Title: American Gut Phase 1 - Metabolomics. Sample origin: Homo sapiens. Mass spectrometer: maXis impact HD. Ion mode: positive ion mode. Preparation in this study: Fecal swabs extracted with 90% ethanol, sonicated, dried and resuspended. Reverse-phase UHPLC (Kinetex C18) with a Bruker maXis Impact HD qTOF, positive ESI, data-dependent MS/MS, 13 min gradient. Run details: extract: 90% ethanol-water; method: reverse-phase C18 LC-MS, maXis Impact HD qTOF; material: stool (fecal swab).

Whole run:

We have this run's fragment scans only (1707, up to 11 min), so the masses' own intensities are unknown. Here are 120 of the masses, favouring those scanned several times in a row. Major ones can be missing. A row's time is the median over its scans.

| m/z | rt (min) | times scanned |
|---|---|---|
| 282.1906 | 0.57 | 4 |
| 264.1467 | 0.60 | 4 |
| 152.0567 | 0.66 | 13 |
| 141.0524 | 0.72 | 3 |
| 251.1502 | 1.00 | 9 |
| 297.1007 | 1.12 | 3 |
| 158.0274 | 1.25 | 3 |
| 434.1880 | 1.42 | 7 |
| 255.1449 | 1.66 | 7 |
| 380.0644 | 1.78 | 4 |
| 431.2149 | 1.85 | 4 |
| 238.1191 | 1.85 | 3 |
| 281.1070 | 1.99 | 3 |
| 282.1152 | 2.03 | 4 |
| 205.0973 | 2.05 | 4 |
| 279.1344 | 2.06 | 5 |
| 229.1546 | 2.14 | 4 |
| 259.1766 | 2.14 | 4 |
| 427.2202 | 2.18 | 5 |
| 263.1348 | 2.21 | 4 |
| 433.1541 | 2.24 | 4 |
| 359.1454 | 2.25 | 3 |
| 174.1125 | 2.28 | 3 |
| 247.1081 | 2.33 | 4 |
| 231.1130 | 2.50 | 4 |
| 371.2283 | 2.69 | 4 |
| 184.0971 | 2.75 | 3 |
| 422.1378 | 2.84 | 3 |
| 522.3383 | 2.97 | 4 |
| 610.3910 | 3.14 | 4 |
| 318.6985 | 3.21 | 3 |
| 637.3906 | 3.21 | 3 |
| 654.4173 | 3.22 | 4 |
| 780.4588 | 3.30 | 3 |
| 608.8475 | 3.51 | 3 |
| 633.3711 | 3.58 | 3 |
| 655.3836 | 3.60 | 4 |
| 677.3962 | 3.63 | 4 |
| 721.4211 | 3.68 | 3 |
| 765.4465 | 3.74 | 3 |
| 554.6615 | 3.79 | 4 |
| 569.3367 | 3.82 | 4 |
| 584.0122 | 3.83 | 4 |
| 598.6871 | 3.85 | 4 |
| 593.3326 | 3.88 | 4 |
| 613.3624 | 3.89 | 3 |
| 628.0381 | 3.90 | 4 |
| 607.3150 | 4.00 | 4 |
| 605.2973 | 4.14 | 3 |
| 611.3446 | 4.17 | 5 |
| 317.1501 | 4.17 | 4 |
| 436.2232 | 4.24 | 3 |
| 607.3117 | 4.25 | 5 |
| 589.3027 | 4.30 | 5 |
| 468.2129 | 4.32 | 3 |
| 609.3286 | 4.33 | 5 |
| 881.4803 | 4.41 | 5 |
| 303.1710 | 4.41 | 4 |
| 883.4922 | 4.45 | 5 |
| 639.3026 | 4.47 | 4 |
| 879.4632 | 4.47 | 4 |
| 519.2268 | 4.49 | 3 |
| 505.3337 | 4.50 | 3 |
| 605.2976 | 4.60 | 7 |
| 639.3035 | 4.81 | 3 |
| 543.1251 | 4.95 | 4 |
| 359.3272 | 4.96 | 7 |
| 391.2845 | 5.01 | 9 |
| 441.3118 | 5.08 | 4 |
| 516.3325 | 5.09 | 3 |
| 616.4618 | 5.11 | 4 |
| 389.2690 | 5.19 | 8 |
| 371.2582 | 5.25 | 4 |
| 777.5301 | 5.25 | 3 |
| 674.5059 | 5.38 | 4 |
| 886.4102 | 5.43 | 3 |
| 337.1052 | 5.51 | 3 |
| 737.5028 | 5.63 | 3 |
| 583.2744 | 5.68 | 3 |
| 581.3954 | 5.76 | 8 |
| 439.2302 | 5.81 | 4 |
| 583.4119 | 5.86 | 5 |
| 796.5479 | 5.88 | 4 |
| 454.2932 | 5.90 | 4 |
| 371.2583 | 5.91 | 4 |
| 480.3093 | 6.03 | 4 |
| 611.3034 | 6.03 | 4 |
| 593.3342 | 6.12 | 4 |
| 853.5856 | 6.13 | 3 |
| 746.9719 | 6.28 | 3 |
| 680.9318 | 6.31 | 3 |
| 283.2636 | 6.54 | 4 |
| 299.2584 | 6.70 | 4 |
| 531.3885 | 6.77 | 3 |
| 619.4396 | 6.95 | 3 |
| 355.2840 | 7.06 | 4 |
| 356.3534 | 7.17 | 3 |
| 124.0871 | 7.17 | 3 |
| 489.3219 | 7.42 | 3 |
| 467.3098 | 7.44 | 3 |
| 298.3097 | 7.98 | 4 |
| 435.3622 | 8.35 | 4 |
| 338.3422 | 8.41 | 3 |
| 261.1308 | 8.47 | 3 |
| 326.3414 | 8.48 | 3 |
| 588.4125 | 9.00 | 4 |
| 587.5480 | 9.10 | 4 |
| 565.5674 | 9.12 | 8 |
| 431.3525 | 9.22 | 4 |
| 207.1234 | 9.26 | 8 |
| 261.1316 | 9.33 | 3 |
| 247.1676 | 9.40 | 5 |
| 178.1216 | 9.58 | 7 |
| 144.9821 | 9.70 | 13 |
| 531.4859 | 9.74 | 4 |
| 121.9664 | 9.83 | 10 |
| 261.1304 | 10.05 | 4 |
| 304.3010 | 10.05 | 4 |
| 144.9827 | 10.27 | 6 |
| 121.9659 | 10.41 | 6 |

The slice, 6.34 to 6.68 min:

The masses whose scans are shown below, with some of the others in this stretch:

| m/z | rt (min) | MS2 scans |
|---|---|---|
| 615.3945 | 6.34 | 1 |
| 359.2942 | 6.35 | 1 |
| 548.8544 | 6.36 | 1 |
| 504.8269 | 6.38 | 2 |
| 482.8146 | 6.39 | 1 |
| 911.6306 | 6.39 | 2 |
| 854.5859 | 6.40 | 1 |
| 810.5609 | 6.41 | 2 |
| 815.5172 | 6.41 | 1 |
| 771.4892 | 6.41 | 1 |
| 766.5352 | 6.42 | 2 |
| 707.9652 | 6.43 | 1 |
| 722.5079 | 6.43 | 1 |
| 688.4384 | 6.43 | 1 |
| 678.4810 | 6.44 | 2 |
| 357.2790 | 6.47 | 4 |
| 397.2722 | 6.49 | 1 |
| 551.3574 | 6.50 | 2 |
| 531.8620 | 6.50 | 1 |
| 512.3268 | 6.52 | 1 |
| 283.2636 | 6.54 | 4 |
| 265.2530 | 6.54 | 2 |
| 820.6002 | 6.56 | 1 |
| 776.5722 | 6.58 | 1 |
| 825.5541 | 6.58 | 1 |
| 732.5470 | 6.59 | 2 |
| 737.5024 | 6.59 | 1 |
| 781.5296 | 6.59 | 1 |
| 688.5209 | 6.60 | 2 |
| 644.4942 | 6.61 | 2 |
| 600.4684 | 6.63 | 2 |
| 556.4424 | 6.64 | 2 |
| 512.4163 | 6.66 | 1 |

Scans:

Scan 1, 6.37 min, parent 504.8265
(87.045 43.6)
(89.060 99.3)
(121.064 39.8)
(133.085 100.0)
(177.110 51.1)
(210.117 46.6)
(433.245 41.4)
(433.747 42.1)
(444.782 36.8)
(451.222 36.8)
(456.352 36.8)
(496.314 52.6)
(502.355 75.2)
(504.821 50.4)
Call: Small ions: 89.060 C4H9O2+. Often a marker: 89.060 (polyethylene glycol unit); isomers are possible.

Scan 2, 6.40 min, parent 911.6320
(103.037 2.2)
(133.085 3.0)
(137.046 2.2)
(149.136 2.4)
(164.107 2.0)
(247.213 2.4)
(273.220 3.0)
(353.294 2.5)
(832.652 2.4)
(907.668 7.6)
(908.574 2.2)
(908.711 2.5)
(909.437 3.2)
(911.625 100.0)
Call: Small ions: 164.107 C10H14NO+, 137.046 C5H5N4O+.

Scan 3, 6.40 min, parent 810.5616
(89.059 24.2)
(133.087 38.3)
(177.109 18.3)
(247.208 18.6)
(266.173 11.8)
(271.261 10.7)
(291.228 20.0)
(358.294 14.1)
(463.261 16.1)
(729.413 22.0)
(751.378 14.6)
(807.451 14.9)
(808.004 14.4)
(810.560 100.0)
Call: Best ion formula, uncertain: C45H81NO9P+. A better scan would help confirm this.

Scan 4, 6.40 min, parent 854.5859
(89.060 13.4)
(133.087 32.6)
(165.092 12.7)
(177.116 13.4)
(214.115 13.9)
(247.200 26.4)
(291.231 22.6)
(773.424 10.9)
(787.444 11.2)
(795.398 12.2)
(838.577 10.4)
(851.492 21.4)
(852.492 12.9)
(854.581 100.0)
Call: Best ion formula, uncertain: C43H84NO15+. A better scan would help confirm this.

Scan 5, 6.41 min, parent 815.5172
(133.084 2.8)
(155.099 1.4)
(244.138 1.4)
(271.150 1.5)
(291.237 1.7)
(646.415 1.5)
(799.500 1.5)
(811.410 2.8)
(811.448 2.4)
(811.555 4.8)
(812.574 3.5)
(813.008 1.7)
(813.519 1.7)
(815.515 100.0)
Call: Best ion formula, uncertain: C45H77NaO9P+. Another ion of the same compound would help confirm this.

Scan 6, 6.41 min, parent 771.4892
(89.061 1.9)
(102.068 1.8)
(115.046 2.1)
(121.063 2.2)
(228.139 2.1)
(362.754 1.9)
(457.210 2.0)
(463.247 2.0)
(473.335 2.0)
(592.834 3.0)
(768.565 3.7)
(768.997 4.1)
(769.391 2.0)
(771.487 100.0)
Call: Best ion formula, uncertain: C39H72NaO13+. A better scan would help confirm this.

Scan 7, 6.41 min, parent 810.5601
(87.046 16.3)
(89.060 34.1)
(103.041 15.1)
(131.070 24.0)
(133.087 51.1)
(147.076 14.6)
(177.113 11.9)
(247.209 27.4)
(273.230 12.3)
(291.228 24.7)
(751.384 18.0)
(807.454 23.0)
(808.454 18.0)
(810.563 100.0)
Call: Small ions: 147.076 C5H11N2O3+, 131.070 C6H11O3+.

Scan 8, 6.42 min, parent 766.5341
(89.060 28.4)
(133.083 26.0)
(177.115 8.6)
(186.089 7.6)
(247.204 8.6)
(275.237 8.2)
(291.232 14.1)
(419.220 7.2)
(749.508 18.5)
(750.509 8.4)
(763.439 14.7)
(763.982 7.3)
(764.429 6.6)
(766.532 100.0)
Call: Best ion formula, uncertain: C39H76NO13+. A better scan would help confirm this.

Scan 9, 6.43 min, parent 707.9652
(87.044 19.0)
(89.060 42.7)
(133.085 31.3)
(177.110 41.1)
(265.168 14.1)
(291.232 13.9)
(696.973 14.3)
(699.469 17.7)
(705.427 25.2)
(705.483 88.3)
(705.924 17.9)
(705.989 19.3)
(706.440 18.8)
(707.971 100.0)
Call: Small ions: 87.044 C4H7O2+.

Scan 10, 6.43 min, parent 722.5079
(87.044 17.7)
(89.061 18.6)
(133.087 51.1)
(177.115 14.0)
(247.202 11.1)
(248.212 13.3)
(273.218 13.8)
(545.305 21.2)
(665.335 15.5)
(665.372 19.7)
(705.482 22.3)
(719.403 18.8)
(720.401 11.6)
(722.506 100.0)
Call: Ion formula C37H72NO12+; adduct and structure open. A better scan would help confirm this.

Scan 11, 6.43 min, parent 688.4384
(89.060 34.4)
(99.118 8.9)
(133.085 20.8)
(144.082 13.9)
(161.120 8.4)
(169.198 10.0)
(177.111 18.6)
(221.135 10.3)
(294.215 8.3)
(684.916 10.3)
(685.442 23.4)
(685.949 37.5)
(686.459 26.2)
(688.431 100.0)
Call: Small ions: 89.060 C4H9O2+. Often a marker: 89.060 (polyethylene glycol unit); isomers are possible.

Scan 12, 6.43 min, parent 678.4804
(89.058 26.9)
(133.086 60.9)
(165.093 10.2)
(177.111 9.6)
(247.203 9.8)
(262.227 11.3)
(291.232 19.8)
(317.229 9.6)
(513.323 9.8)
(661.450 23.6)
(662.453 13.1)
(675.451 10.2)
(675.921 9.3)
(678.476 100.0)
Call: Ion formula C35H68NO11+; adduct and structure open. A better scan would help confirm this.

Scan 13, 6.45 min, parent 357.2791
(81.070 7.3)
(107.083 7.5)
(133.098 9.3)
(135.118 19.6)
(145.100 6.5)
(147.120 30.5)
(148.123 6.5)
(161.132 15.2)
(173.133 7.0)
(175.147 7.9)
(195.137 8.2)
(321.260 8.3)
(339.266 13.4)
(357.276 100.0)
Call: Small ions: 173.133 C13H17+, 81.070 C6H9+.

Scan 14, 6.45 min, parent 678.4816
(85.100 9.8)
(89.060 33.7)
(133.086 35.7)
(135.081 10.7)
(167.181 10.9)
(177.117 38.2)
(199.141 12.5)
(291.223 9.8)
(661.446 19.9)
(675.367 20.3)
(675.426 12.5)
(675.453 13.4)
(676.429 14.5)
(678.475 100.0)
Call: Ion formula C35H68NO11+; adduct and structure open. A better scan would help confirm this.

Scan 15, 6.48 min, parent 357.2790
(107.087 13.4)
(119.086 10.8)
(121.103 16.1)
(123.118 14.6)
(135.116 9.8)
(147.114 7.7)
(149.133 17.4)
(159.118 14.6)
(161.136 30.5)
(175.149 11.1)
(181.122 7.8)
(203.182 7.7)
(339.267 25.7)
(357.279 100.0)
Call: Ion formula C24H37O2+; adduct and structure open.

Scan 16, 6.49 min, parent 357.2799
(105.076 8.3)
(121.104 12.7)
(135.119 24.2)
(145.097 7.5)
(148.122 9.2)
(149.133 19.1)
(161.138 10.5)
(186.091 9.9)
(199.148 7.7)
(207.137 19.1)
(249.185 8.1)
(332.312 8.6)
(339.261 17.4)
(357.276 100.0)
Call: Small ions: 149.133 C11H17+, 145.097 C6H13N2O2+.

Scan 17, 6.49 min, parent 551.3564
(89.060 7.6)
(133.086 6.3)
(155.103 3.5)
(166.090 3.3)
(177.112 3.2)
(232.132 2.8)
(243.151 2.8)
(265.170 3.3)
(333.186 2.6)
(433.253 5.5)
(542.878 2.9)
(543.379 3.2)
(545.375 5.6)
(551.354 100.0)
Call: Small ions: 133.086 C6H13O3+, 89.060 C4H9O2+. Often a marker: 133.086 (polyethylene glycol unit), 89.060 (polyethylene glycol unit); isomers are possible.

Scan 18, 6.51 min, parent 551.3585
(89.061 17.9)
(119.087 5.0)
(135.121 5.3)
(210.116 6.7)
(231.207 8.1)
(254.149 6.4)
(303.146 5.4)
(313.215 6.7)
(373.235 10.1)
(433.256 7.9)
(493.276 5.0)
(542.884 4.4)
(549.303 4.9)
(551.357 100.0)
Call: Best ion formula, uncertain: C31H51O8+. A better scan would help confirm this.

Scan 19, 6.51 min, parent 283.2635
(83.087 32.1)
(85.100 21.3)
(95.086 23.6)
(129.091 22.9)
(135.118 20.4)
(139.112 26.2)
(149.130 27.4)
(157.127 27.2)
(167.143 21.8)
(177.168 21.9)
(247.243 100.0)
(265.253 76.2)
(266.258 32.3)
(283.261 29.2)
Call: Ion formula C18H35O2+; adduct and structure open. A better scan would help confirm this.

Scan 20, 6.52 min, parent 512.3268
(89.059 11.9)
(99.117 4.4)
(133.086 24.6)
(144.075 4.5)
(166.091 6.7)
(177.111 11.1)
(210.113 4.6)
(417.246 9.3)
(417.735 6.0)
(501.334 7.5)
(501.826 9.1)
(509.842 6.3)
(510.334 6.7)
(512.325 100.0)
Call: Small ions: 133.086 C6H13O3+, 99.117 C7H15+. Often a marker: 133.086 (polyethylene glycol unit); isomers are possible.

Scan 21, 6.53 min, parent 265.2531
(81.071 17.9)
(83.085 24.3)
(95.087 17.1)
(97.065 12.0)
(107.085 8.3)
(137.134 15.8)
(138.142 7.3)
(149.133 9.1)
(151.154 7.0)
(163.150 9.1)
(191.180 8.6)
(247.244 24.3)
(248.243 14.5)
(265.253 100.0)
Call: Ion formula C18H33O+; adduct and structure open.

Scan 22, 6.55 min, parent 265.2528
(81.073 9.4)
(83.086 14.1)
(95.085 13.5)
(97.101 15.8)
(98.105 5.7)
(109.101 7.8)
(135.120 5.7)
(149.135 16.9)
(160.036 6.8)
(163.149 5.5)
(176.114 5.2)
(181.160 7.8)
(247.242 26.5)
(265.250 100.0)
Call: Losses from the precursor: H2O to 247.242. Small ions: 97.101 C7H13+, 95.085 C7H11+, 83.086 C6H11+.

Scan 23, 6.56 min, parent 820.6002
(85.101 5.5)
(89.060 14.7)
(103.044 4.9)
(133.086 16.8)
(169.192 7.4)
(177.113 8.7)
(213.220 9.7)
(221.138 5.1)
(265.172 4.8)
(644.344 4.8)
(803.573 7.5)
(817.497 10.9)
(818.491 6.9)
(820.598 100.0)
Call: Best ion formula, uncertain: C40H86NO15+.

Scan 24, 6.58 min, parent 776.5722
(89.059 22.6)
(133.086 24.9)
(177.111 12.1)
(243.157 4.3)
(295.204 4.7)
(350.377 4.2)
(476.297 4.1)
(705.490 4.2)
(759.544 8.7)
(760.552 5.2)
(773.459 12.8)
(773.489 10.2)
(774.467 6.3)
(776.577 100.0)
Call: Best ion formula, uncertain: C38H82NO14+. A better scan would help confirm this.

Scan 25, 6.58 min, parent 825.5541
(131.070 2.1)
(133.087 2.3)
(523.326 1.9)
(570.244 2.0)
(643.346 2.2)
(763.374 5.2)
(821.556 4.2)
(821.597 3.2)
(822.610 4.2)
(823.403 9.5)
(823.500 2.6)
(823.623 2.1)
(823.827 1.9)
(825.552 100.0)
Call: Best ion formula, uncertain: C40H82NaO15+. Another ion of the same compound would help confirm this.

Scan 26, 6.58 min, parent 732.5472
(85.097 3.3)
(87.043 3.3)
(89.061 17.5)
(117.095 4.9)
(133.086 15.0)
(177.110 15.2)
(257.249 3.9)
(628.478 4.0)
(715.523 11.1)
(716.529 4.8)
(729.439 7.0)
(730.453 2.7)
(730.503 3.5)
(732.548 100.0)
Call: Best ion formula, uncertain: C36H78NO13+.

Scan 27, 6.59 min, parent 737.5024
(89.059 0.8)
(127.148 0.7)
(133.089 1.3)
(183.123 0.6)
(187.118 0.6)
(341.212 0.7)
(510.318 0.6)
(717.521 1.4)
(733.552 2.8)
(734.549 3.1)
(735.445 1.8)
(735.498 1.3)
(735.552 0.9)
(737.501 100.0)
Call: Best ion formula, uncertain: C36H74NaO13+. Another ion of the same compound would help confirm this.

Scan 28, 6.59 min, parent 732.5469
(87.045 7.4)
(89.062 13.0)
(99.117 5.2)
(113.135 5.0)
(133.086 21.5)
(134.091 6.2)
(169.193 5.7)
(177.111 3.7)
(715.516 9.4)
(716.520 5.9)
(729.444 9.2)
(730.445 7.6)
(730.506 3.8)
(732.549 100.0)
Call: C36H78NO13+; most likely C36H74O13 as [M+NH4]+. No structure assigned.

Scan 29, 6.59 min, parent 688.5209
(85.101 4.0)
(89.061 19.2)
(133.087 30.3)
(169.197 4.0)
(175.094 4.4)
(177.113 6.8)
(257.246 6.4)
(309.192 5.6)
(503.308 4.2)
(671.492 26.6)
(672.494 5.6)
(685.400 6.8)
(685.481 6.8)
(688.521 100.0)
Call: Ion formula C34H74NO12+; adduct and structure open. A better scan would help confirm this.

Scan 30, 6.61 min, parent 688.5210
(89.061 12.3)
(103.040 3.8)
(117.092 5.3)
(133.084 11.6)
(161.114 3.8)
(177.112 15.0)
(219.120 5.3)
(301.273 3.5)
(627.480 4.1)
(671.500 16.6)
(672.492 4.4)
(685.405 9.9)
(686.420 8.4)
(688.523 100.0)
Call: C34H74NO12+; most likely C34H70O12 as [M+NH4]+. No structure assigned.

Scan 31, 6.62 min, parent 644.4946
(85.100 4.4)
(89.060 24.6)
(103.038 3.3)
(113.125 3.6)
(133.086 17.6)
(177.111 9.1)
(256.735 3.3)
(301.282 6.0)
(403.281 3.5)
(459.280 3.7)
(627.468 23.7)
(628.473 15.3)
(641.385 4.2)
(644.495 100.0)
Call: [M+NH4]+ of C32H66O11; a weak lead is CCCCCCCCCCCCOCCOCCOCCOCCOCCOCCOCCOCCOCCOCCO or something close to it. Confidence 0.68.
Peak formulas, by exact mass: 644.495 = C32H70NO11+ (precursor) | 627.468 = C32H67O11+ loss of NH3 | 459.280 = C20H43O11+ | 177.111 = C8H17O4+ | 133.086 = C6H13O3+ | 103.038 = C4H7O3+ | 89.060 = C4H9O2+ | 85.100 = C6H13+

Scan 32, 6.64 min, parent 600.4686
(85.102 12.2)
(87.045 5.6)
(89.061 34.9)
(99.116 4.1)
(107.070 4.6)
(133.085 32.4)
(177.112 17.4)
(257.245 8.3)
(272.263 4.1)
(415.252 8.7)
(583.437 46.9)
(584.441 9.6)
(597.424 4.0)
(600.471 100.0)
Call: Ion formula C30H66NO10+; adduct and structure open.

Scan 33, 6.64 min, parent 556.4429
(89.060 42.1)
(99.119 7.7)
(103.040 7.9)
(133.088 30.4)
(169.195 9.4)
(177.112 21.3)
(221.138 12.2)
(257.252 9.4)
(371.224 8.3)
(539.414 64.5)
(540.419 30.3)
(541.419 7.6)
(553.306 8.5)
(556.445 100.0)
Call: Small ions: 169.195 C12H25+, 89.060 C4H9O2+. Often a marker: 89.060 (polyethylene glycol unit); isomers are possible.

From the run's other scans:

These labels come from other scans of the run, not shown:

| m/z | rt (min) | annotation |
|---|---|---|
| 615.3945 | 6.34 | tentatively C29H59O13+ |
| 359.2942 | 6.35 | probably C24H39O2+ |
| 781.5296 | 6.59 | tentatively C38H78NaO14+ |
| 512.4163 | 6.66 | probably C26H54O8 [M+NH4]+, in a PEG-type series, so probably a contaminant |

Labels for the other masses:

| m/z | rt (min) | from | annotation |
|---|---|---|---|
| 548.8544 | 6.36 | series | probably an ethoxylated polymer, one of a series with steps of C2H4O |
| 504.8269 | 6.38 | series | probably an ethoxylated polymer, one of a series with steps of C2H4O |
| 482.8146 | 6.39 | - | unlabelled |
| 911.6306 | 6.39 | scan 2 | unlabelled |
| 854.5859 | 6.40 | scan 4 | tentatively C43H84NO15+ |
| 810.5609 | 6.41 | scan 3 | tentatively C45H81NO9P+ |
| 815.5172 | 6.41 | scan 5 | tentatively C45H77NaO9P+ |
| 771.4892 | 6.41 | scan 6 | tentatively C39H72NaO13+ |
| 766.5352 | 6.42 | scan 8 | tentatively C39H76NO13+ |
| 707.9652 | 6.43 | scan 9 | unlabelled |
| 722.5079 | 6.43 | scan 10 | probably C37H72NO12+ |
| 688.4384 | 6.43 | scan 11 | unlabelled |
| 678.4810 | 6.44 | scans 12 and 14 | probably C35H68NO11+ |
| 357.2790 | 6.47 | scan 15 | probably C24H37O2+ |
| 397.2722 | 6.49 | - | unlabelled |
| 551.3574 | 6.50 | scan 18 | tentatively C31H51O8+ |
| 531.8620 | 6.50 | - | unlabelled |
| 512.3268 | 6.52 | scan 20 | unlabelled |
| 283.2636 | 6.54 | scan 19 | probably C18H35O2+ |
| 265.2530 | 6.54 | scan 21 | probably C18H33O+ |
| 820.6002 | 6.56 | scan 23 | tentatively C40H86NO15+, in a PEG-type series, so probably a contaminant |
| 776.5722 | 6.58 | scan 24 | tentatively C38H82NO14+, in a PEG-type series, so probably a contaminant |
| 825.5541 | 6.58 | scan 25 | tentatively C40H82NaO15+ |
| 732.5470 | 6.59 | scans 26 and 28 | probably C36H74O13 [M+NH4]+, in a PEG-type series, so probably a contaminant |
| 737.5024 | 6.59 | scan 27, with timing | probably [M+Na]+ of the molecule that gives 732.5470 (C36H74O13), in a PEG-type series, so probably a contaminant |
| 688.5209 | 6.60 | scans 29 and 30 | probably C34H70O12 [M+NH4]+, in a PEG-type series, so probably a contaminant |
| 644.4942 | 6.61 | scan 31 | tentatively CCCCCCCCCCCCOCCOCCOCCOCCOCCOCCOCCOCCOCCOCCO or an isomer, C32H66O11 [M+NH4]+, usually a lab contaminant |
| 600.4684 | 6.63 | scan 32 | probably C30H66NO10+, in a PEG-type series, so probably a contaminant |
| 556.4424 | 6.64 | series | probably an ethoxylated polymer, one of a series with steps of C2H4O |

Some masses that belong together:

- At 6.59 min, 2 masses probably come from one molecule, C36H74O13, in a PEG-type series, so probably a contaminant: 732.5470 [M+NH4]+ and 737.5024 [M+Na]+.